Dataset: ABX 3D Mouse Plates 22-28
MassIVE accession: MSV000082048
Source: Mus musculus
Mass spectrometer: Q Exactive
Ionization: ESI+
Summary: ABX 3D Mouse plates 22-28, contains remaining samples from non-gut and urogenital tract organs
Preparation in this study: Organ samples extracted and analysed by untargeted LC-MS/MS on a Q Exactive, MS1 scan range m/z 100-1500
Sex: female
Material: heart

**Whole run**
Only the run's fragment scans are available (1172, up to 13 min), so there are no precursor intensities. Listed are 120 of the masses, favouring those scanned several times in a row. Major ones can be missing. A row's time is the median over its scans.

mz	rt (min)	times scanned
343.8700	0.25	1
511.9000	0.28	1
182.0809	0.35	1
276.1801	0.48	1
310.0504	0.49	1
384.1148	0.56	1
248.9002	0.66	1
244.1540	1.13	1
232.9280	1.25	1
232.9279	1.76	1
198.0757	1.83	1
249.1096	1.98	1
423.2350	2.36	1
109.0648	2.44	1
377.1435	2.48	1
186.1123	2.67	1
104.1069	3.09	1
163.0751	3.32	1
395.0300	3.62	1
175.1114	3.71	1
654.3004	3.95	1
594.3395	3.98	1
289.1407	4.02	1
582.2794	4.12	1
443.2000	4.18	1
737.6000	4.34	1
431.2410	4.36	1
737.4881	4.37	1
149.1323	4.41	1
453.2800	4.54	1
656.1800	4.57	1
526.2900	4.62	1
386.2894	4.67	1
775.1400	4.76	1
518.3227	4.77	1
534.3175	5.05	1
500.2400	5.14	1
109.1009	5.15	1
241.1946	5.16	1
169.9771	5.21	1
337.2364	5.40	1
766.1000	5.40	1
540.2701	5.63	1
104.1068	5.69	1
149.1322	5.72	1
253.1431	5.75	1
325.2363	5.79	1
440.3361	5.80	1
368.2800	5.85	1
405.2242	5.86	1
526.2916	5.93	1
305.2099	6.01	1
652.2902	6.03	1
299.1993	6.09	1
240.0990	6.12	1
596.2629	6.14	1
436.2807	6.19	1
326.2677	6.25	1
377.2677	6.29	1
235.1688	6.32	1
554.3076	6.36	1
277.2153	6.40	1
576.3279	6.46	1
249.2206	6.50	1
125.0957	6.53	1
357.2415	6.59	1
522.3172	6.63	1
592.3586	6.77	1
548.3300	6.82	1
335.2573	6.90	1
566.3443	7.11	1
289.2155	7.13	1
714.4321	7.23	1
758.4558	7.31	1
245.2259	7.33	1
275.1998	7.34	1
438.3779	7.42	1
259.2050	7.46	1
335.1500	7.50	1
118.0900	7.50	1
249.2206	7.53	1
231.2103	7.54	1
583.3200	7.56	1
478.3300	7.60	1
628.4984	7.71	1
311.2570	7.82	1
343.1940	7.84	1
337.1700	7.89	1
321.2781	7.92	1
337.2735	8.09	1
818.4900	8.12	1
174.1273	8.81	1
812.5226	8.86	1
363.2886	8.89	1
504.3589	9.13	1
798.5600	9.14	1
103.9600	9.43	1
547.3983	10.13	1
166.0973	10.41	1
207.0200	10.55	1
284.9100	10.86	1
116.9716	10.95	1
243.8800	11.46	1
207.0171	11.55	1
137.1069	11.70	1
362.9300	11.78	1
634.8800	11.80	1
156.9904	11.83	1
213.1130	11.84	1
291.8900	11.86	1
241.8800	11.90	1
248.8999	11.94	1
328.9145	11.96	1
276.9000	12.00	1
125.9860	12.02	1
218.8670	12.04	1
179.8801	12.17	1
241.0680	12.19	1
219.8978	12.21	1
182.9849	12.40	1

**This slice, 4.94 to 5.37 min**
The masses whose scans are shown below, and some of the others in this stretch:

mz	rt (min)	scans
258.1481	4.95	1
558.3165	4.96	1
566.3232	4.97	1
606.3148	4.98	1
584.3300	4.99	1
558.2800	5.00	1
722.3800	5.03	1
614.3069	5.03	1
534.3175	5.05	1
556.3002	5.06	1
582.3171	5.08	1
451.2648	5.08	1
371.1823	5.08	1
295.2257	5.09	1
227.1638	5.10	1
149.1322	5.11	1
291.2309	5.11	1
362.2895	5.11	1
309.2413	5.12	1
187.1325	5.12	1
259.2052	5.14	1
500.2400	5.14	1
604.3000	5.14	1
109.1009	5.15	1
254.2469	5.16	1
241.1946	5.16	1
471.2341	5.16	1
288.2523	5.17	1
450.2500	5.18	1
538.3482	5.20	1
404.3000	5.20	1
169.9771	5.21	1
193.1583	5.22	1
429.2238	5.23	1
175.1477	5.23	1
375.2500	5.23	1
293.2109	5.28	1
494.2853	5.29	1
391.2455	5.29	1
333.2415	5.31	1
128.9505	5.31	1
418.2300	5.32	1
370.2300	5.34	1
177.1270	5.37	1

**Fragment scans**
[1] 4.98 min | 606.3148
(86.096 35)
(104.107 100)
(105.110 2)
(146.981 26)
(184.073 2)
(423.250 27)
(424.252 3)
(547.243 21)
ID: A weak lead: LPC 22:6;O, C30H50NO8P, [M+Na]+.
Peak assignments: 86.096 = C5H12N+; 104.107 = C5H14NO+; 146.981 = C2H5NaO4P+; 547.243 = C27H41NaO8P+

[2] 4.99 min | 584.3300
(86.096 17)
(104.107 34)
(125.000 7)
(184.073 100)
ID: A weak lead: LPC 22:6;O, C30H50NO8P, [M+H]+.
Peak assignments: 86.096 = C5H12N+; 104.107 = C5H14NO+; 125.000 = C2H6O4P+; 184.073 = C5H15NO4P+

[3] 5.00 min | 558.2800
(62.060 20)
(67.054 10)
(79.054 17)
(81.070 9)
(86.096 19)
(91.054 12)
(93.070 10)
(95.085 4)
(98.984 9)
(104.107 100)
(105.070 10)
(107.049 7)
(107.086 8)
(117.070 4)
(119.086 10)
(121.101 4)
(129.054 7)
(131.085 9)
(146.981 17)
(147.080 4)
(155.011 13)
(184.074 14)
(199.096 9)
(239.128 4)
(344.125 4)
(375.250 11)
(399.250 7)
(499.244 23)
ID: Low-mass fragments fit 131.085 C10H11+, 129.054 C6H9O3+, 119.086 C9H11+, 107.086 C8H11+, 107.049 C7H7O+, 105.070 C8H9+, 104.107 C5H14NO+, 93.070 C7H9+, 91.054 C7H7+, 86.096 C5H12N+, 81.070 C6H9+, 79.054 C6H7+, 67.054 C5H7+, 62.060 C2H8NO+. Commonly read as 104.107 (choline), though other structures fit. Formula: undetermined. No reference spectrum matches.

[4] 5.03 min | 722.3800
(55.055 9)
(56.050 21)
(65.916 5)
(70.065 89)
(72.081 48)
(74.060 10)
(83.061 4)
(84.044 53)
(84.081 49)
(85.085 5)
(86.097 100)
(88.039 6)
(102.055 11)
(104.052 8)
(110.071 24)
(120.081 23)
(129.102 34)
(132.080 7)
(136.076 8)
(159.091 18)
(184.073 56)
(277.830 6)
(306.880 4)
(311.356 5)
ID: Low-mass fragments fit 159.091 C10H11N2+, 136.076 C8H10NO+, 132.080 C9H10N+, 129.102 C6H13N2O+, 120.081 C8H10N+, 110.071 C5H8N3+, 102.055 C4H8NO2+, 88.039 C3H6NO2+, 86.097 C5H12N+, 84.081 C5H10N+, 84.044 C4H6NO+, 74.060 C3H8NO+, 72.081 C4H10N+, 70.065 C4H8N+, 56.050 C3H6N+, 55.055 C4H7+. Commonly read as 159.091 (tryptophan immonium), 120.081 (phenylalanine immonium), 110.071 (histidine immonium), though other structures fit. Formula: undetermined. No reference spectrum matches.

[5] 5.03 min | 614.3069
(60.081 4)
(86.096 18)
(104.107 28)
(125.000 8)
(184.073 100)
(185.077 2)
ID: Ion formula probably C30H49NO10P+. Class: Glycerophospholipids.
Peak assignments: 60.081 = C3H10N+; 86.096 = C5H12N+; 104.107 = C5H14NO+; 125.000 = C2H6O4P+; 184.073 = C5H15NO4P+

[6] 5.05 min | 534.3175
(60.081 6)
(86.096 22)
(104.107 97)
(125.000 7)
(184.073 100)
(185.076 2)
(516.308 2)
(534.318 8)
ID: Likely the lipid PC 18:2 (C26H48NO8P, [M+H]+).
Peak assignments: 60.081 = C3H10N+; 86.096 = C5H12N+; 104.107 = C5H14NO+; 125.000 = C2H6O4P+; 184.073 = C5H15NO4P+; 534.318 = C26H49NO8P+ precursor

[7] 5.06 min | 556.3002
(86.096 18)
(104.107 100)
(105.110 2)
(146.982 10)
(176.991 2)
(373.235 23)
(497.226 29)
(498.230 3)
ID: Elutes with scan 6, and together they fit one molecule, C26H48NO8P, as [M+H]+ there and [M+Na]+ here. The ion is then C26H48NNaO8P+.
Structure candidates for C26H48NO8P [M+Na]+, most likely first: CCCCCc1oc(CCCCCCC(=O)OCC(O)COP(=O)([O-])OCC[N+](C)(C)C)c(C)c1C (in silico) (0.12); CCCCCc1oc(CCCCCCC(=O)OC(CO)COP(=O)([O-])OCC[N+](C)(C)C)c(C)c1C (in silico) (0.05); other (0.83)
Peak assignments: 86.096 = C5H12N+; 104.107 = C5H14NO+; 146.982 = C2H5NaO4P+; 497.226 = C23H39NaO8P+

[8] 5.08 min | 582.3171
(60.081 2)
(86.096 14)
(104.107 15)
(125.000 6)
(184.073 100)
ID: Ion formula probably C30H49NO8P+.
Peak assignments: 86.096 = C5H12N+; 104.107 = C5H14NO+; 125.000 = C2H6O4P+; 184.073 = C5H15NO4P+

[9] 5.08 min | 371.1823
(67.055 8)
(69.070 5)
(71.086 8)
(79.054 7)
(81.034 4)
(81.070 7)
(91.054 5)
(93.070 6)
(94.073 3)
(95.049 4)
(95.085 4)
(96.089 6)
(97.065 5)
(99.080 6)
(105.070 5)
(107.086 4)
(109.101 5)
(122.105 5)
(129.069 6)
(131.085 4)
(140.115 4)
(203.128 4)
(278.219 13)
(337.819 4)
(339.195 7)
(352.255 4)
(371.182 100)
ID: Ion formula probably C20H28NaO5+.
Peak assignments: 67.055 = C5H7+; 69.070 = C5H9+; 71.086 = C5H11+; 79.054 = C6H7+; 81.034 = C5H5O+; 81.070 = C6H9+; 91.054 = C7H7+; 93.070 = C7H9+; 95.049 = C6H7O+; 95.085 = C7H11+; 97.065 = C6H9O+; 99.080 = C6H11O+; 105.070 = C8H9+; 107.086 = C8H11+; 109.101 = C8H13+; 129.069 = C10H9+; 131.085 = C10H11+; 203.128 = C10H19O4+; 371.182 = C20H28NaO5+ precursor

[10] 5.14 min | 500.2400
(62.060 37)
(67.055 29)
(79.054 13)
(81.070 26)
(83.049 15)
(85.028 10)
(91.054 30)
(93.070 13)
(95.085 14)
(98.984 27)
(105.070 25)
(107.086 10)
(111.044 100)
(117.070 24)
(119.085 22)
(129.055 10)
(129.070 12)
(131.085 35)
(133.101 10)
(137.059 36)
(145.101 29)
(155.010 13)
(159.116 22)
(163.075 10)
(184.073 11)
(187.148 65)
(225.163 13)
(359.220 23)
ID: Precursor loses C2H8NO4P to 359.220. Low-mass fragments fit 159.116 C12H15+, 145.101 C11H13+, 133.101 C10H13+, 131.085 C10H11+, 129.070 C10H9+, 129.055 C6H9O3+, 119.085 C9H11+, 117.070 C9H9+, 111.044 C6H7O2+, 107.086 C8H11+, 105.070 C8H9+, 95.085 C7H11+, 93.070 C7H9+, 91.054 C7H7+, 85.028 C4H5O2+, 83.049 C5H7O+, 81.070 C6H9+, 79.054 C6H7+, 67.055 C5H7+, 62.060 C2H8NO+. Commonly read as 91.054 (benzyl or tropylium), though other structures fit. Formula candidates: C24H39NO8P+ 0.41. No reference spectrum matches.

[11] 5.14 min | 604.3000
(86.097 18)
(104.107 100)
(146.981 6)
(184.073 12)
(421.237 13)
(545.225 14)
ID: Precursor loses C3H9N to 545.225. Low-mass fragments fit 104.107 C5H14NO+, 86.097 C5H12N+. Commonly read as 104.107 (choline), though other structures fit. Formula candidates: C30H48NNaO8P+ 0.20. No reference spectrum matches.

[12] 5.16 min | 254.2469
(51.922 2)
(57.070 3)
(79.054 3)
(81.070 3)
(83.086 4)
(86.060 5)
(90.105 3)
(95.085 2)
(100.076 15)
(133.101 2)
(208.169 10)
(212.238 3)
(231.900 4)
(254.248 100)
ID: Ion formula probably C16H32NO+.
Peak assignments: 57.070 = C4H9+; 79.054 = C6H7+; 81.070 = C6H9+; 83.086 = C6H11+; 86.060 = C4H8NO+; 95.085 = C7H11+; 100.076 = C5H10NO+; 133.101 = C10H13+; 212.238 = C14H30N+; 254.248 = C16H32NO+ precursor

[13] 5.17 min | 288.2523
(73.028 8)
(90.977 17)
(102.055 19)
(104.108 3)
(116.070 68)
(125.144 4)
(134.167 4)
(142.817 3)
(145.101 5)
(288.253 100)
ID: Likely 2-(dodecylamino)-3-hydroxybutanoic acid, CCCCCCCCCCCCNC(C(=O)O)C(C)O or a close isomer (C16H33NO3, [M+H]+).
Structure candidates for C16H33NO3 [M+H]+, most likely first: 2-(dodecylamino)-3-hydroxybutanoic acid, CCCCCCCCCCCCNC(C(=O)O)C(C)O (0.35); 3-[2-hydroxydodecyl(methyl)amino]propanoic acid, CCCCCCCCCCC(O)CN(C)CCC(=O)O (0.06); other (0.59)
Peak assignments: 73.028 = C3H5O2+; 102.055 = C4H8NO2+; 104.108 = C5H14NO+; 116.070 = C5H10NO2+; 145.101 = C11H13+; 288.253 = C16H34NO3+ precursor

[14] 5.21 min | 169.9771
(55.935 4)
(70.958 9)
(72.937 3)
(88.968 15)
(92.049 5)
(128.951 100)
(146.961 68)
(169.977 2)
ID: Likely inorganic or metal-containing ion.

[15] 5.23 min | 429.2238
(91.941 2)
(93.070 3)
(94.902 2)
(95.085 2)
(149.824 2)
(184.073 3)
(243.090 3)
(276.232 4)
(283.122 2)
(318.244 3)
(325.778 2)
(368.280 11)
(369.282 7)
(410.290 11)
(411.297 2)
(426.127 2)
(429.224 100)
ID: Low-mass fragments fit 95.085 C7H11+, 93.070 C7H9+. Formula: undetermined. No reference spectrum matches.

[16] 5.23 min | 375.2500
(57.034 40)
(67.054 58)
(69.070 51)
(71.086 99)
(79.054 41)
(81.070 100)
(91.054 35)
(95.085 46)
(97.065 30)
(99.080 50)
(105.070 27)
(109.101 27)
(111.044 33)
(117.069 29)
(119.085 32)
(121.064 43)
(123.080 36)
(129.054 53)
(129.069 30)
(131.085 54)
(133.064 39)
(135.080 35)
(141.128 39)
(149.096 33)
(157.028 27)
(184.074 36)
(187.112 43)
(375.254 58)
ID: Low-mass fragments fit 149.096 C10H13O+, 141.128 C9H17O+, 135.080 C9H11O+, 131.085 C10H11+, 129.069 C10H9+, 129.054 C6H9O3+, 119.085 C9H11+, 117.069 C9H9+, 111.044 C6H7O2+, 109.101 C8H13+, 105.070 C8H9+, 99.080 C6H11O+, 97.065 C6H9O+, 95.085 C7H11+, 91.054 C7H7+, 81.070 C6H9+, 79.054 C6H7+, 71.086 C5H11+, 69.070 C5H9+, 67.054 C5H7+, 57.034 C3H5O+. Commonly read as 91.054 (benzyl or tropylium), though other structures fit. Formula candidates: C21H36NaO4+ 0.13. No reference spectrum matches. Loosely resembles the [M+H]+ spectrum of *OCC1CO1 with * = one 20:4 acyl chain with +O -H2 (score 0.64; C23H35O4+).

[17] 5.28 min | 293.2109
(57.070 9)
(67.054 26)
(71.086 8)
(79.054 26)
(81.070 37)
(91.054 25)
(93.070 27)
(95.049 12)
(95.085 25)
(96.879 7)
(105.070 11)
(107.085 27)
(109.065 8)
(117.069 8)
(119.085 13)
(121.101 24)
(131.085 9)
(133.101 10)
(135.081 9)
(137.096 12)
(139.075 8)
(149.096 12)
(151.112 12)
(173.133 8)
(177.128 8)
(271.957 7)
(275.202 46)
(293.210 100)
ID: Ion formula C18H29O3+; adduct and structure open.
Peak assignments: 57.070 = C4H9+; 67.054 = C5H7+; 71.086 = C5H11+; 79.054 = C6H7+; 81.070 = C6H9+; 91.054 = C7H7+; 93.070 = C7H9+; 95.049 = C6H7O+; 95.085 = C7H11+; 105.070 = C8H9+; 107.085 = C8H11+; 109.065 = C7H9O+; 117.069 = C9H9+; 119.085 = C9H11+; 121.101 = C9H13+; 131.085 = C10H11+; 133.101 = C10H13+; 135.081 = C9H11O+; 137.096 = C9H13O+; 139.075 = C8H11O2+; 149.096 = C10H13O+; 151.112 = C10H15O+; 173.133 = C13H17+; 177.128 = C12H17O+; 293.210 = C18H29O3+ precursor

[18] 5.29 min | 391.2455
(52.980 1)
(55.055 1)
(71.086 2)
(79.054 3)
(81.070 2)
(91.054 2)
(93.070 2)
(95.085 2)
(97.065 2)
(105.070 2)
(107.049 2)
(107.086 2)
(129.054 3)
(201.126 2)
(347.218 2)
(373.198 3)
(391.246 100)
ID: Ion formula probably C23H35O5+. A better scan would help confirm this.
Peak assignments: 55.055 = C4H7+; 71.086 = C5H11+; 79.054 = C6H7+; 81.070 = C6H9+; 91.054 = C7H7+; 93.070 = C7H9+; 95.085 = C7H11+; 97.065 = C6H9O+; 105.070 = C8H9+; 107.049 = C7H7O+; 107.086 = C8H11+; 129.054 = C6H9O3+; 201.126 = C14H17O+; 391.246 = C23H35O5+ precursor

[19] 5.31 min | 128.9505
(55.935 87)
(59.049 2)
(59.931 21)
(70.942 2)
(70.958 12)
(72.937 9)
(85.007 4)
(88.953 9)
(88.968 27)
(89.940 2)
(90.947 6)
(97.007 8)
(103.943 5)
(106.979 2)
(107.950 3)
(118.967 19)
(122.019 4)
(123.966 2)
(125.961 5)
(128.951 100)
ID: Likely inorganic or metal-containing ion.

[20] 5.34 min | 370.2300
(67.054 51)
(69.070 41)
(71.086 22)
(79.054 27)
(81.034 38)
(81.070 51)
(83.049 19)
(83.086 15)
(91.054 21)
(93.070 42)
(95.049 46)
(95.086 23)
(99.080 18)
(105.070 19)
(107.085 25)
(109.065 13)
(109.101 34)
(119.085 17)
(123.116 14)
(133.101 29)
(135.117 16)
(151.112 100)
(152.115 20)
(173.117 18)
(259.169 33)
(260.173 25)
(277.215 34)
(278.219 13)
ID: Low-mass fragments fit 173.117 C9H17O3+, 151.112 C10H15O+, 135.117 C10H15+, 133.101 C10H13+, 123.116 C9H15+, 119.085 C9H11+, 109.101 C8H13+, 109.065 C7H9O+, 107.085 C8H11+, 105.070 C8H9+, 99.080 C6H11O+, 95.086 C7H11+, 95.049 C6H7O+, 93.070 C7H9+, 91.054 C7H7+, 83.086 C6H11+, 83.049 C5H7O+, 81.070 C6H9+, 81.034 C5H5O+, 79.054 C6H7+, 71.086 C5H11+, 69.070 C5H9+, 67.054 C5H7+. Commonly read as 91.054 (benzyl or tropylium), though other structures fit. Formula: undetermined. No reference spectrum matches.

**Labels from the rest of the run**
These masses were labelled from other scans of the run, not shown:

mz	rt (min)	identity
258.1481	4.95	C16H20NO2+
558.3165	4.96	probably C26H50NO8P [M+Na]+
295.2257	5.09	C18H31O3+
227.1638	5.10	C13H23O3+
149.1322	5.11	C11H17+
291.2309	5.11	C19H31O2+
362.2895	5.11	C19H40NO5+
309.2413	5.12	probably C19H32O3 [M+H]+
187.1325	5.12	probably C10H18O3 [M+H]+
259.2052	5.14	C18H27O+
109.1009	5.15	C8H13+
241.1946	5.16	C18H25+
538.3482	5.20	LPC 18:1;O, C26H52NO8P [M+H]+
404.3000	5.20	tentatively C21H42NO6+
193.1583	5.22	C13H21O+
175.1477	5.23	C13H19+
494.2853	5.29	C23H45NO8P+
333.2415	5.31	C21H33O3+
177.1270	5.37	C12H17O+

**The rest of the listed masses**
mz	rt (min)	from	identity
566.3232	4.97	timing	probably [M+H-H2O]+ of the molecule that gives 606.3148 (tentatively LPC 22:6;O)
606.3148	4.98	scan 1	tentatively LPC 22:6;O, C30H50NO8P [M+Na]+
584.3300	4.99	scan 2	tentatively LPC 22:6;O, C30H50NO8P [M+H]+
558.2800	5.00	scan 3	unlabelled
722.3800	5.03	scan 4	unlabelled
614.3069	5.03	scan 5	tentatively C30H49NO10P+
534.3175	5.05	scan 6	likely PC 18:2, C26H48NO8P [M+H]+
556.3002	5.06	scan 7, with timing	probably [M+Na]+ of the molecule that gives 534.3175 (likely PC 18:2)
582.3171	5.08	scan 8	tentatively C30H49NO8P+
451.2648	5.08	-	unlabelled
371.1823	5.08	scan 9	tentatively C20H28NaO5+
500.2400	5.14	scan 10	unlabelled
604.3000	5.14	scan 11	unlabelled
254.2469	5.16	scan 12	tentatively C16H32NO+
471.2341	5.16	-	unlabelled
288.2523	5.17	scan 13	likely 2-(dodecylamino)-3-hydroxybutanoic acid or an isomer, C16H33NO3 [M+H]+
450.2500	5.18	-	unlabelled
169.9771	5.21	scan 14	probably an inorganic or metal-containing ion
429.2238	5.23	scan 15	unlabelled
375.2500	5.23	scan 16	unlabelled
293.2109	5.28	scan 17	C18H29O3+
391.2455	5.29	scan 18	tentatively C23H35O5+
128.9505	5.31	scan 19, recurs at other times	probably an inorganic or metal-containing ion (perhaps background, or a peak's tail)
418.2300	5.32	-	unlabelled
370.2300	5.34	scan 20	unlabelled

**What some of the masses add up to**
- At 4.98 min, 2 masses probably come from one molecule, tentatively LPC 22:6;O (C30H50NO8P): 606.3148 [M+Na]+ and 566.3232 [M+H-H2O]+.
- At 5.05 min, 2 masses probably come from one molecule, likely PC 18:2 (C26H48NO8P): 534.3175 [M+H]+ and 556.3002 [M+Na]+.